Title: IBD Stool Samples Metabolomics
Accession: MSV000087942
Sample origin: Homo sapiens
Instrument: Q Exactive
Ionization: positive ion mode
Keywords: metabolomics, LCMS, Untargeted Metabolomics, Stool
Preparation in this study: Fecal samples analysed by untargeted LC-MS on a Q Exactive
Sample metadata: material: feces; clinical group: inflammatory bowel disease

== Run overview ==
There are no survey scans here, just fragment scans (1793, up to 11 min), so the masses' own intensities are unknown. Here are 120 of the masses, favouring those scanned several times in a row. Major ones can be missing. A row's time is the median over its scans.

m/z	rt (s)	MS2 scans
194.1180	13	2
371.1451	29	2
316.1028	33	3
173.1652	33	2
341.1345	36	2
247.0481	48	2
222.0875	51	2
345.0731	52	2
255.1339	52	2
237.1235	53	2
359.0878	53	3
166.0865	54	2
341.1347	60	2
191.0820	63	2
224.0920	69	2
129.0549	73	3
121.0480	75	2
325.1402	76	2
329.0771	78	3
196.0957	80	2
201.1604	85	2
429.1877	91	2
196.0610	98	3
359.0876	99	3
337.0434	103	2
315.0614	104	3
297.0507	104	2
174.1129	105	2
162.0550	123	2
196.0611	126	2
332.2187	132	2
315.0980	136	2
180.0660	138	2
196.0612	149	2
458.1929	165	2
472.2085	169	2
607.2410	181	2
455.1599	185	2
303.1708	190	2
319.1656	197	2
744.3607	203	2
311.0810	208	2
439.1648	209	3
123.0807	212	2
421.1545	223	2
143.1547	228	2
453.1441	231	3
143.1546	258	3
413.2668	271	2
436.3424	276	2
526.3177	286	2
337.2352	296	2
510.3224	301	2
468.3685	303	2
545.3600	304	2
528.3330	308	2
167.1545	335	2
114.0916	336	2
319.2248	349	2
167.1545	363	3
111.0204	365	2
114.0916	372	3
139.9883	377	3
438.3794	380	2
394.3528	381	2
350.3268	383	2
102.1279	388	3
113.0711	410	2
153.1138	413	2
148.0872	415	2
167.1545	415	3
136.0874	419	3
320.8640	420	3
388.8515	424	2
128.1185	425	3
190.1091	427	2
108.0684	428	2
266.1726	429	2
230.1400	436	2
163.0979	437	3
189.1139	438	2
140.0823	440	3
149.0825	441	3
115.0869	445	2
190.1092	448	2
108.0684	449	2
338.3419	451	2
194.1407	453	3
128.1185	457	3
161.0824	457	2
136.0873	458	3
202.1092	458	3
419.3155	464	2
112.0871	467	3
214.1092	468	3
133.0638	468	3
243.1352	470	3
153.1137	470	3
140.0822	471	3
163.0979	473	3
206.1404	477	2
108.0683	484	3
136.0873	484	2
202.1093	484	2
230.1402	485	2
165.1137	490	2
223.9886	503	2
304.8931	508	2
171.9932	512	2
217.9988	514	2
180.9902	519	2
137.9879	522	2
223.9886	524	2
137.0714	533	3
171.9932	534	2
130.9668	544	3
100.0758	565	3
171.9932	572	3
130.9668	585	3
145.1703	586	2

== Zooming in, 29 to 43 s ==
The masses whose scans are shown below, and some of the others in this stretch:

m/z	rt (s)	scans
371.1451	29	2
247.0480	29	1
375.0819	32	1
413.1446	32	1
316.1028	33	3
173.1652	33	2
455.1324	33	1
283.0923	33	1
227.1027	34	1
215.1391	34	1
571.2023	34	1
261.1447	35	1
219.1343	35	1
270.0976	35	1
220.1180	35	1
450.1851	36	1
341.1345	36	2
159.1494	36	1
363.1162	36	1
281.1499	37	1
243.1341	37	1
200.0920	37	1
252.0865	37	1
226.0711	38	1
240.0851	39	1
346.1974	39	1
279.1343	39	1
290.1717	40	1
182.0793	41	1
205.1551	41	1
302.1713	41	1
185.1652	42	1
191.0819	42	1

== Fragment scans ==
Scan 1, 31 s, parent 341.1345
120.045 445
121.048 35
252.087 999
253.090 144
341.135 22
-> Likely formula C15H20N2O7 ([M+H]+, ion C15H21N2O7+).
Annotated peaks:
  120.045 C7H6NO+
  252.087 C12H14NO5+
  341.135 C15H21N2O7+ precursor
Structure candidates for C15H20N2O7 [M+H]+, most likely first:
  0.15 CC(NC(=O)c1ccc(NC2OCC(O)C(O)C2O)cc1)C(=O)O (in silico)
  0.03 O=C(O)CCNC(=O)c1ccc(NC2OCC(O)C(O)C2O)cc1 (in silico)
  0.82 other

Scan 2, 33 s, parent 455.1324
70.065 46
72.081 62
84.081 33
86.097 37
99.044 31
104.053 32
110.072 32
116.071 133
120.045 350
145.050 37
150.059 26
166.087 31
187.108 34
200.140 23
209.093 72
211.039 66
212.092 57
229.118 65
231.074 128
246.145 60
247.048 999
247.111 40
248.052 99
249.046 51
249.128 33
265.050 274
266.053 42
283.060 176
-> Small ions: 116.071 C5H10NO2+, 72.081 C4H10N+.

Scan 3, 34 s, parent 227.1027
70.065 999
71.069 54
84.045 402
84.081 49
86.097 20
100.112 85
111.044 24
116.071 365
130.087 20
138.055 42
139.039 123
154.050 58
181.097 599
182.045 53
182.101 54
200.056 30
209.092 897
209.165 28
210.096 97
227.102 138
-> [M+H]+ of C10H14N2O4; a weak lead is Cyclo(Pro-Glu), O=C(O)CCC1NC(=O)C2CCCN2C1=O or something close to it. Likely class: Carboxylic acids and derivatives.
Annotated peaks:
  70.065 C4H8N+
  84.045 C4H6NO+
  84.081 C5H10N+
  116.071 C5H10NO2+
  138.055 C7H8NO2+
  139.039 C7H7O3+
  154.050 C7H8NO3+
  181.097 C9H13N2O2+
  182.045 C8H8NO4+
  209.092 C10H13N2O3+
  227.102 C10H15N2O4+ precursor

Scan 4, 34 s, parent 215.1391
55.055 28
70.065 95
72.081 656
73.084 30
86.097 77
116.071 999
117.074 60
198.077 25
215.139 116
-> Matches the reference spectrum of Valylproline. Formula C10H18N2O3, ion [M+H]+, structure C(C)(C)C(N)C(=O)N1CCCC1C(=O)O.
Annotated peaks:
  55.055 C4H7+
  70.065 C4H8N+ pyrrolinium (proline/pyrrolidine immonium)
  72.081 C4H10N+ valine immonium
  86.097 C5H12N+
  116.071 C5H10NO2+ (piece *N1CCCC1C(=O)O)
  215.139 C10H19N2O3+ precursor

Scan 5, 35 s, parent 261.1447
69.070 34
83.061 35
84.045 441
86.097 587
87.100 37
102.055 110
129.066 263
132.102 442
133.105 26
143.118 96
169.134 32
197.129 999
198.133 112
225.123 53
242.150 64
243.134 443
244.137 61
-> Likely formula C11H20N2O5 ([M+H]+, ion C11H21N2O5+).
Annotated peaks:
  84.045 C4H6NO+
  86.097 C5H12N+
  102.055 C4H8NO2+
  129.066 C5H9N2O2+
  132.102 C6H14NO2+
  143.118 C7H15N2O+
  197.129 C10H17N2O2+
  225.123 C11H17N2O3+
  243.134 C11H19N2O4+
Structure candidates for C11H20N2O5 [M+H]+, most likely first:
  0.43 glutamylisoleucine, CCC(C)C(NC(=O)C(N)CCC(=O)O)C(=O)O
  0.03 Glu-Leu, CC(C)CC(NC(=O)C(N)CCC(=O)O)C(=O)O
  0.03 gamma-Glu-Ile, CCC(C)C(NC(=O)CCC(N)C(=O)O)C(=O)O
  0.51 other

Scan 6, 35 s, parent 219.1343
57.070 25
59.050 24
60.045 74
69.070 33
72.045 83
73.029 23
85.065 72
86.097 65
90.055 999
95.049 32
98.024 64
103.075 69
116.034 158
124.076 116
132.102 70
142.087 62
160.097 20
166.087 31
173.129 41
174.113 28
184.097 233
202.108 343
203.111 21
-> Likely formula C9H18N2O4 ([M+H]+, ion C9H19N2O4+). Likely class: Carboxylic acids and derivatives.
Annotated peaks:
  60.045 C2H6NO+
  72.045 C3H6NO+
  85.065 C5H9O+
  86.097 C5H12N+
  90.055 C3H8NO2+
  98.024 C4H4NO2+
  103.075 C5H11O2+
  116.034 C4H6NO3+
  124.076 C7H10NO+
  132.102 C6H14NO2+
  142.087 C7H12NO2+
  173.129 C8H17N2O2+
  184.097 C9H14NO3+
  202.108 C9H16NO4+
Structure candidates for C9H18N2O4 [M+H]+, most likely first:
  0.47 Pantothenamide, CC(C)(CO)C(O)C(=O)NCCC(N)=O
  0.04 CC(C)(CN)C(O)C(=O)NCCC(=O)O
  0.49 other

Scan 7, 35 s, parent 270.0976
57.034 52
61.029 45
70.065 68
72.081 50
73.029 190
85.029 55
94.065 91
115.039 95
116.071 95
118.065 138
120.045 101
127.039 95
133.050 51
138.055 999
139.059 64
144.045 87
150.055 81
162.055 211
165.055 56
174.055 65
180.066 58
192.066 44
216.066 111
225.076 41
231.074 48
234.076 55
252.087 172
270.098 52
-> [M+H]+ of C12H15NO6, probably Benaxibine, O=C(O)c1ccc(NC2OCC(O)C(O)C2O)cc1.
Annotated peaks:
  57.034 C3H5O+
  61.029 C2H5O2+
  70.065 C4H8N+
  72.081 C4H10N+
  73.029 C3H5O2+
  85.029 C4H5O2+
  94.065 C6H8N+
  115.039 C5H7O3+
  116.071 C5H10NO2+
  118.065 C8H8N+
  120.045 C7H6NO+
  127.039 C6H7O3+
  133.050 C5H9O4+ (piece *C1OCC(O)C(O)C1O)
  138.055 C7H8NO2+ (piece *Nc1ccc(C(=O)O)cc1)
  144.045 C9H6NO+
  150.055 C8H8NO2+
  162.055 C9H8NO2+
  165.055 C9H9O3+
  174.055 C10H8NO2+
  180.066 C9H10NO3+
  192.066 C10H10NO3+
  216.066 C12H10NO3+
  225.076 C11H13O5+
  234.076 C12H12NO4+
  252.087 C12H14NO5+
  270.098 C12H16NO6+ precursor
Structure candidates for C12H15NO6 [M+H]+, most likely first:
  0.79 Benaxibine, O=C(O)c1ccc(NC2OCC(O)C(O)C2O)cc1
  0.09 O=C(O)c1cccc(NC2OCC(O)C(O)C2O)c1
  0.07 O=C(O)c1ccc(NC2OC(CO)C(O)C2O)cc1
  0.05 other

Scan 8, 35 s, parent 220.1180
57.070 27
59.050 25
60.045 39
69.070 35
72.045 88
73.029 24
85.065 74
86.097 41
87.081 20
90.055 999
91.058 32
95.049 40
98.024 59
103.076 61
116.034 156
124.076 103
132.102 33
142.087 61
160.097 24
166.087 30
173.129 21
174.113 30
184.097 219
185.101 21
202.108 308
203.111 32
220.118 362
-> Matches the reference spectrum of pantothenic acid. Formula C9H17NO5, ion [M+H]+, structure O=C(NCCC(=O)O)C(O)C(C)(C)CO.
Annotated peaks:
  57.070 C4H9+
  59.050 C3H7O+
  69.070 C5H9+
  72.045 C3H6NO+
  73.029 C3H5O2+
  85.065 C5H9O+
  86.097 C5H12N+
  87.081 C5H11O+
  90.055 C3H8NO2+
  95.049 C6H7O+
  98.024 C4H4NO2+
  103.076 C5H11O2+ (piece *C(O)C(C)(C)CO)
  116.034 C4H6NO3+ (piece *C(=O)NCCC(=O)O)
  124.076 C7H10NO+
  142.087 C7H12NO2+
  160.097 C7H14NO3+ (piece *CNC(=O)C(O)C(C)(C)CO)
  166.087 C9H12NO2+
  174.113 C8H16NO3+
  184.097 C9H14NO3+
  202.108 C9H16NO4+
  220.118 C9H18NO5+ precursor

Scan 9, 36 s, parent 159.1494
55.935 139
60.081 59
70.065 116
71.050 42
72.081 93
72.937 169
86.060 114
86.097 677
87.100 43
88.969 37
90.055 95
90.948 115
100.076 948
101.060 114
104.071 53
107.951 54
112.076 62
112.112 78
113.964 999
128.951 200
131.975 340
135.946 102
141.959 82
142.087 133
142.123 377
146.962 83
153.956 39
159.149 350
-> [M+H]+ of C8H18N2O, probably C3:0 Cadaverine, CCC(=O)NCCCCCN.

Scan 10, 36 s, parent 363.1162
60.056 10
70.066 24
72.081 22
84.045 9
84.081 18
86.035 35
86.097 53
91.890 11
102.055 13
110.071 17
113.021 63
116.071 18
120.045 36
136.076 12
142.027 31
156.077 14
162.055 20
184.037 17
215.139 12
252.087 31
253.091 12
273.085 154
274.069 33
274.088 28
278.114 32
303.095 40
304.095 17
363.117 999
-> Comes out with scan 1, and together they fit one molecule, C15H20N2O7, as [M+H]+ there and [M+Na]+ here. That would make the ion C15H20N2NaO7+.
Annotated peaks:
  70.066 C4H8N+
  72.081 C4H10N+
  84.045 C4H6NO+
  84.081 C5H10N+
  86.097 C5H12N+
  102.055 C4H8NO2+
  113.021 C3H6NaO3+
  116.071 C5H10NO2+
  120.045 C7H6NO+
  136.076 C8H10NO+
  142.027 C7H5NNaO+
  162.055 C9H8NO2+
  184.037 C9H7NNaO2+
  252.087 C12H14NO5+
  273.085 C12H14N2NaO4+
  274.069 C12H13NNaO5+
  278.114 C13H19NaO5+•
  303.095 C13H16N2NaO5+
  363.117 C15H20N2NaO7+ precursor

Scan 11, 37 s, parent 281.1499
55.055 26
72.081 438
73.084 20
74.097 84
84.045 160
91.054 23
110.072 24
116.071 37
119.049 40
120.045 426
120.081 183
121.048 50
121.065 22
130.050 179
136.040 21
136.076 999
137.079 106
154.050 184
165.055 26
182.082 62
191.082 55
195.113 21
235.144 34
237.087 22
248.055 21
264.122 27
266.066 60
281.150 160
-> [M+H]+ of C14H20N2O4; a weak lead is Val-Tyr, CC(C)C(N)C(=O)NC(Cc1ccc(O)cc1)C(=O)O or something close to it. Likely class: Carboxylic acids and derivatives.
Annotated peaks:
  72.081 C4H10N+
  74.097 C4H12N+
  84.045 C4H6NO+
  119.049 C8H7O+
  120.045 C7H6NO+
  120.081 C8H10N+
  130.050 C5H8NO3+
  136.076 C8H10NO+
  154.050 C7H8NO3+
  182.082 C9H12NO3+
  191.082 C10H11N2O2+
  281.150 C14H21N2O4+ precursor
Structure candidates for C14H20N2O4 [M+H]+, most likely first:
  0.21 Val-Tyr, CC(C)C(N)C(=O)NC(Cc1ccc(O)cc1)C(=O)O
  0.05 Tyrosyl-Valine, CC(C)C(NC(=O)C(N)Cc1ccc(O)cc1)C(=O)O
  0.74 other

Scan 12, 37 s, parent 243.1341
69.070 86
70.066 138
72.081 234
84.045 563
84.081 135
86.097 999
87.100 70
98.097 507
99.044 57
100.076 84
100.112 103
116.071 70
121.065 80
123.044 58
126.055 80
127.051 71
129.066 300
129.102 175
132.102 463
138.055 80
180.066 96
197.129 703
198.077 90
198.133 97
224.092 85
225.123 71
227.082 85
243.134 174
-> Appears at about the same time as scan 5, and together they fit one molecule, C11H20N2O5, as [M+H]+ there and [M+H-H2O]+ here. So this ion is probably C11H19N2O4+.
Annotated peaks:
  69.070 C5H9+
  70.066 C4H8N+
  72.081 C4H10N+
  84.045 C4H6NO+
  84.081 C5H10N+
  86.097 C5H12N+
  98.097 C6H12N+
  99.044 C5H7O2+
  100.076 C5H10NO+
  100.112 C6H14N+
  116.071 C5H10NO2+
  121.065 C8H9O+
  123.044 C7H7O2+
  126.055 C6H8NO2+
  127.051 C5H7N2O2+
  129.066 C5H9N2O2+
  129.102 C6H13N2O+
  132.102 C6H14NO2+
  138.055 C7H8NO2+
  180.066 C9H10NO3+
  197.129 C10H17N2O2+
  198.077 C9H12NO4+
  225.123 C11H17N2O3+
  243.134 C11H19N2O4+ precursor

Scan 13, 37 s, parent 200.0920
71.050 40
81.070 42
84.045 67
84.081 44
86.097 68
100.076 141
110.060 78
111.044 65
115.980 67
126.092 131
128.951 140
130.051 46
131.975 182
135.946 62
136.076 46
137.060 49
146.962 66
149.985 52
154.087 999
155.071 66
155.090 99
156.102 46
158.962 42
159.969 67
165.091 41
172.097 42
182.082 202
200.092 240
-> Tentative composition C9H14NO4+. Likely class: Carboxylic acids and derivatives.
Annotated peaks:
  71.050 C4H7O+
  81.070 C6H9+
  84.045 C4H6NO+
  84.081 C5H10N+
  86.097 C5H12N+
  100.076 C5H10NO+
  110.060 C6H8NO+
  111.044 C6H7O2+
  126.092 C7H12NO+
  130.051 C5H8NO3+
  136.076 C8H10NO+
  137.060 C8H9O2+
  154.087 C8H12NO2+
  155.071 C8H11O3+
  156.102 C8H14NO2+
  172.097 C8H14NO3+
  182.082 C9H12NO3+
  200.092 C9H14NO4+ precursor

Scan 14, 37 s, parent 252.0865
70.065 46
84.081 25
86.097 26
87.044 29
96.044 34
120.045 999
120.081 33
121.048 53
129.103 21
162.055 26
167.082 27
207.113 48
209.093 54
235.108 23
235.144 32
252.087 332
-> Appears at about the same time as scan 7, and the two masses fit one molecule, C12H15NO6, as [M+H]+ there and [M+H-H2O]+ here. So this ion is probably C12H14NO5+.
Annotated peaks:
  70.065 C4H8N+
  120.045 C7H6NO+
  252.087 C12H14NO5+ precursor

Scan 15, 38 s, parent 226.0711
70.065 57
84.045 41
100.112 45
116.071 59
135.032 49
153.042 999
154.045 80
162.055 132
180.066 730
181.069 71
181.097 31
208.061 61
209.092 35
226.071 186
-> Likely formula C10H11NO5 ([M+H]+, ion C10H12NO5+).
Annotated peaks:
  70.065 C4H8N+
  84.045 C4H6NO+
  153.042 C7H7NO3+•
  162.055 C9H8NO2+
  180.066 C9H10NO3+
  208.061 C10H10NO4+
  226.071 C10H12NO5+ precursor

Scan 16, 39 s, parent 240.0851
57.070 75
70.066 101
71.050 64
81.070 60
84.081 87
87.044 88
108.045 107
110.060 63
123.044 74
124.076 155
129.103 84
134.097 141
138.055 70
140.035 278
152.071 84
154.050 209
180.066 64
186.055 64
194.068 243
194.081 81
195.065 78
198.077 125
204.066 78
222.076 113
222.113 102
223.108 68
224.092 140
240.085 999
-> Likely formula C9H15NO5 ([M+Na]+, ion C9H15NNaO5+). This ion alone may not settle the call.
Annotated peaks:
  57.070 C4H9+
  70.066 C4H8N+
  71.050 C4H7O+
  81.070 C6H9+
  84.081 C5H10N+
  87.044 C4H7O2+
  108.045 C6H6NO+
  110.060 C6H8NO+
  123.044 C7H7O2+
  124.076 C7H10NO+
  138.055 C7H8NO2+
  140.035 C6H6NO3+
  152.071 C8H10NO2+
  154.050 C7H8NO3+
  180.066 C9H10NO3+
  198.077 C9H12NO4+
  240.085 C9H15NNaO5+ precursor

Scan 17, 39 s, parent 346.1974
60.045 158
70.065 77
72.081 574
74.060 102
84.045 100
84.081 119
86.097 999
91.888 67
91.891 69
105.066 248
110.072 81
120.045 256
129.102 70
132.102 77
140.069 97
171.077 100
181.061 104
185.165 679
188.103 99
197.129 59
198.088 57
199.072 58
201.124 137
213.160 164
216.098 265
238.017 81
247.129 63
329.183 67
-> Likely formula C15H27N3O6 ([M+H]+, ion C15H28N3O6+).
Annotated peaks:
  60.045 C2H6NO+
  70.065 C4H8N+
  72.081 C4H10N+
  74.060 C3H8NO+
  84.045 C4H6NO+
  84.081 C5H10N+
  86.097 C5H12N+
  105.066 C3H9N2O2+
  110.072 C5H8N3+
  120.045 C7H6NO+
  129.102 C6H13N2O+
  132.102 C6H14NO2+
  171.077 C7H11N2O3+
  181.061 C8H9N2O3+
  185.165 C10H21N2O+
  188.103 C7H14N3O3+
  197.129 C10H17N2O2+
  198.088 C8H12N3O3+
  199.072 C8H11N2O4+
  201.124 C9H17N2O3+
  213.160 C11H21N2O2+
  216.098 C8H14N3O4+
  247.129 C10H19N2O5+
Structure candidates for C15H27N3O6 [M+H]+, most likely first:
  0.11 Val-Leu-Asp, CC(C)CC(NC(=O)C(N)C(C)C)C(=O)NC(CC(=O)O)C(=O)O
  0.05 Val-Ile-Asp, CCC(C)C(NC(=O)C(N)C(C)C)C(=O)NC(CC(=O)O)C(=O)O
  0.03 Leu-Val-Asp, CC(C)CC(N)C(=O)NC(C(=O)NC(CC(=O)O)C(=O)O)C(C)C
  0.81 other

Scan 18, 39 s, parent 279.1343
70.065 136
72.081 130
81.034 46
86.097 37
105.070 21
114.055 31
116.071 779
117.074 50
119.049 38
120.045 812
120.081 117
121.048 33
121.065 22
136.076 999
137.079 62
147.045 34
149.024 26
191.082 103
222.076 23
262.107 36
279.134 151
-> Formula C14H18N2O4, ion [M+H]+. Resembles tyrosyl-proline (NC(Cc1ccc(O)cc1)C(=O)N1CCCC1C(=O)O) but not peak for peak; possibly an isomer.
Annotated peaks:
  70.065 C4H8N+
  72.081 C4H10N+
  86.097 C5H12N+
  114.055 C5H8NO2+
  116.071 C5H10NO2+
  119.049 C8H7O+
  120.081 C8H10N+
  121.065 C8H9O+
  136.076 C8H10NO+
  147.045 C9H7O2+
  149.024 C8H5O3+
  262.107 C14H16NO4+
  279.134 C14H19N2O4+ precursor

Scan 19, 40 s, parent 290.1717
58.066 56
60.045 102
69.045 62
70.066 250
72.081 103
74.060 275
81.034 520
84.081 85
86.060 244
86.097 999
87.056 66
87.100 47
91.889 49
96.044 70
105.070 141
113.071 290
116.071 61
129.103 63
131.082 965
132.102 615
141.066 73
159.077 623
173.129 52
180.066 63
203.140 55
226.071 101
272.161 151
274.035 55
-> Likely formula C12H23N3O5 ([M+H]+, ion C12H24N3O5+).
Annotated peaks:
  58.066 C3H8N+
  60.045 C2H6NO+
  69.045 C3H5N2+
  70.066 C4H8N+
  72.081 C4H10N+
  74.060 C3H8NO+
  81.034 C5H5O+
  84.081 C5H10N+
  86.060 C4H8NO+
  86.097 C5H12N+
  87.056 C3H7N2O+
  96.044 C5H6NO+
  105.070 C8H9+
  113.071 C5H9N2O+
  116.071 C5H10NO2+
  129.103 C6H13N2O+
  131.082 C5H11N2O2+
  132.102 C6H14NO2+
  141.066 C6H9N2O2+
  159.077 C6H11N2O3+
  173.129 C8H17N2O2+
  180.066 C9H10NO3+
  203.140 C9H19N2O3+
  272.161 C12H22N3O4+
Structure candidates for C12H23N3O5 [M+H]+, most likely first:
  0.14 Gly-Thr-Leu, CC(C)CC(NC(=O)C(NC(=O)CN)C(C)O)C(=O)O
  0.03 Gly-Thr-Ile, CCC(C)C(NC(=O)C(NC(=O)CN)C(C)O)C(=O)O
  0.83 other

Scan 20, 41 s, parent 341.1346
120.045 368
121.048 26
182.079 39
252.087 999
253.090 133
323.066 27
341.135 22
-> Likely formula C15H20N2O7 ([M+H]+, ion C15H21N2O7+).
Annotated peaks:
  120.045 C7H6NO+
  252.087 C12H14NO5+
  341.135 C15H21N2O7+ precursor
Structure candidates for C15H20N2O7 [M+H]+, most likely first:
  0.15 CC(NC(=O)c1ccc(NC2OCC(O)C(O)C2O)cc1)C(=O)O (in silico)
  0.03 O=C(O)CCNC(=O)c1ccc(NC2OCC(O)C(O)C2O)cc1 (in silico)
  0.82 other

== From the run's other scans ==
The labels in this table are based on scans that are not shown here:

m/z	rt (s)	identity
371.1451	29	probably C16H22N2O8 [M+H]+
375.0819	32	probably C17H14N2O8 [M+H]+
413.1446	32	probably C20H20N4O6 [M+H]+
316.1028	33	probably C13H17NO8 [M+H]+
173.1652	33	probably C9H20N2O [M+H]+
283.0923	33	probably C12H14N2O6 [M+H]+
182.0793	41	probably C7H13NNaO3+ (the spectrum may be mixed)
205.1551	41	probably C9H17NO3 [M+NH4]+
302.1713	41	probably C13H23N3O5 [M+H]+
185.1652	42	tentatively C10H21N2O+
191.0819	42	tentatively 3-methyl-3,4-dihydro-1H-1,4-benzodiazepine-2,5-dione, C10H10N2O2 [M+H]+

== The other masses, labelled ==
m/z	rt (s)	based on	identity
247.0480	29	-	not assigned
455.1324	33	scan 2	not assigned
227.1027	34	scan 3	tentatively Cyclo(Pro-Glu) or an isomer, C10H14N2O4 [M+H]+
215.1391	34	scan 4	putatively Valylproline, C10H18N2O3 [M+H]+
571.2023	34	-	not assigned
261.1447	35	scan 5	probably C11H20N2O5 [M+H]+
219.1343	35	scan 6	probably C9H18N2O4 [M+H]+
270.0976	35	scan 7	likely Benaxibine, C12H15NO6 [M+H]+
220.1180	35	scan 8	putatively pantothenic acid, C9H17NO5 [M+H]+
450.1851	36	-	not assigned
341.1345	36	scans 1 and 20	probably C15H20N2O7 [M+H]+
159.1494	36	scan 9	likely C3:0 Cadaverine, C8H18N2O [M+H]+
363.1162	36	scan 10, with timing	probably [M+Na]+ of the molecule that gives 341.1345 (C15H20N2O7)
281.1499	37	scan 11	tentatively Val-Tyr or an isomer, C14H20N2O4 [M+H]+
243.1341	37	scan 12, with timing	probably [M+H-H2O]+ of the molecule that gives 261.1447 (C11H20N2O5)
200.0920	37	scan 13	tentatively C9H14NO4+
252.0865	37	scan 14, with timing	probably [M+H-H2O]+ of the molecule that gives 270.0976 (likely Benaxibine)
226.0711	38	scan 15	probably C10H11NO5 [M+H]+
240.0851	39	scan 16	probably C9H15NO5 [M+Na]+
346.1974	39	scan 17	probably C15H27N3O6 [M+H]+
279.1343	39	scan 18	tentatively tyrosyl-proline or an isomer, C14H18N2O4 [M+H]+
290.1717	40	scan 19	probably C12H23N3O5 [M+H]+

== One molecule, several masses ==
- At 35 s, 2 masses probably come from one molecule, C11H20N2O5: 261.1447 [M+H]+ and 243.1341 [M+H-H2O]+.
- At 35 s, 2 masses probably come from one molecule, likely Benaxibine (C12H15NO6): 270.0976 [M+H]+ and 252.0865 [M+H-H2O]+.
- At 36 s, 2 masses probably come from one molecule, C15H20N2O7: 341.1345 [M+H]+ and 363.1162 [M+Na]+.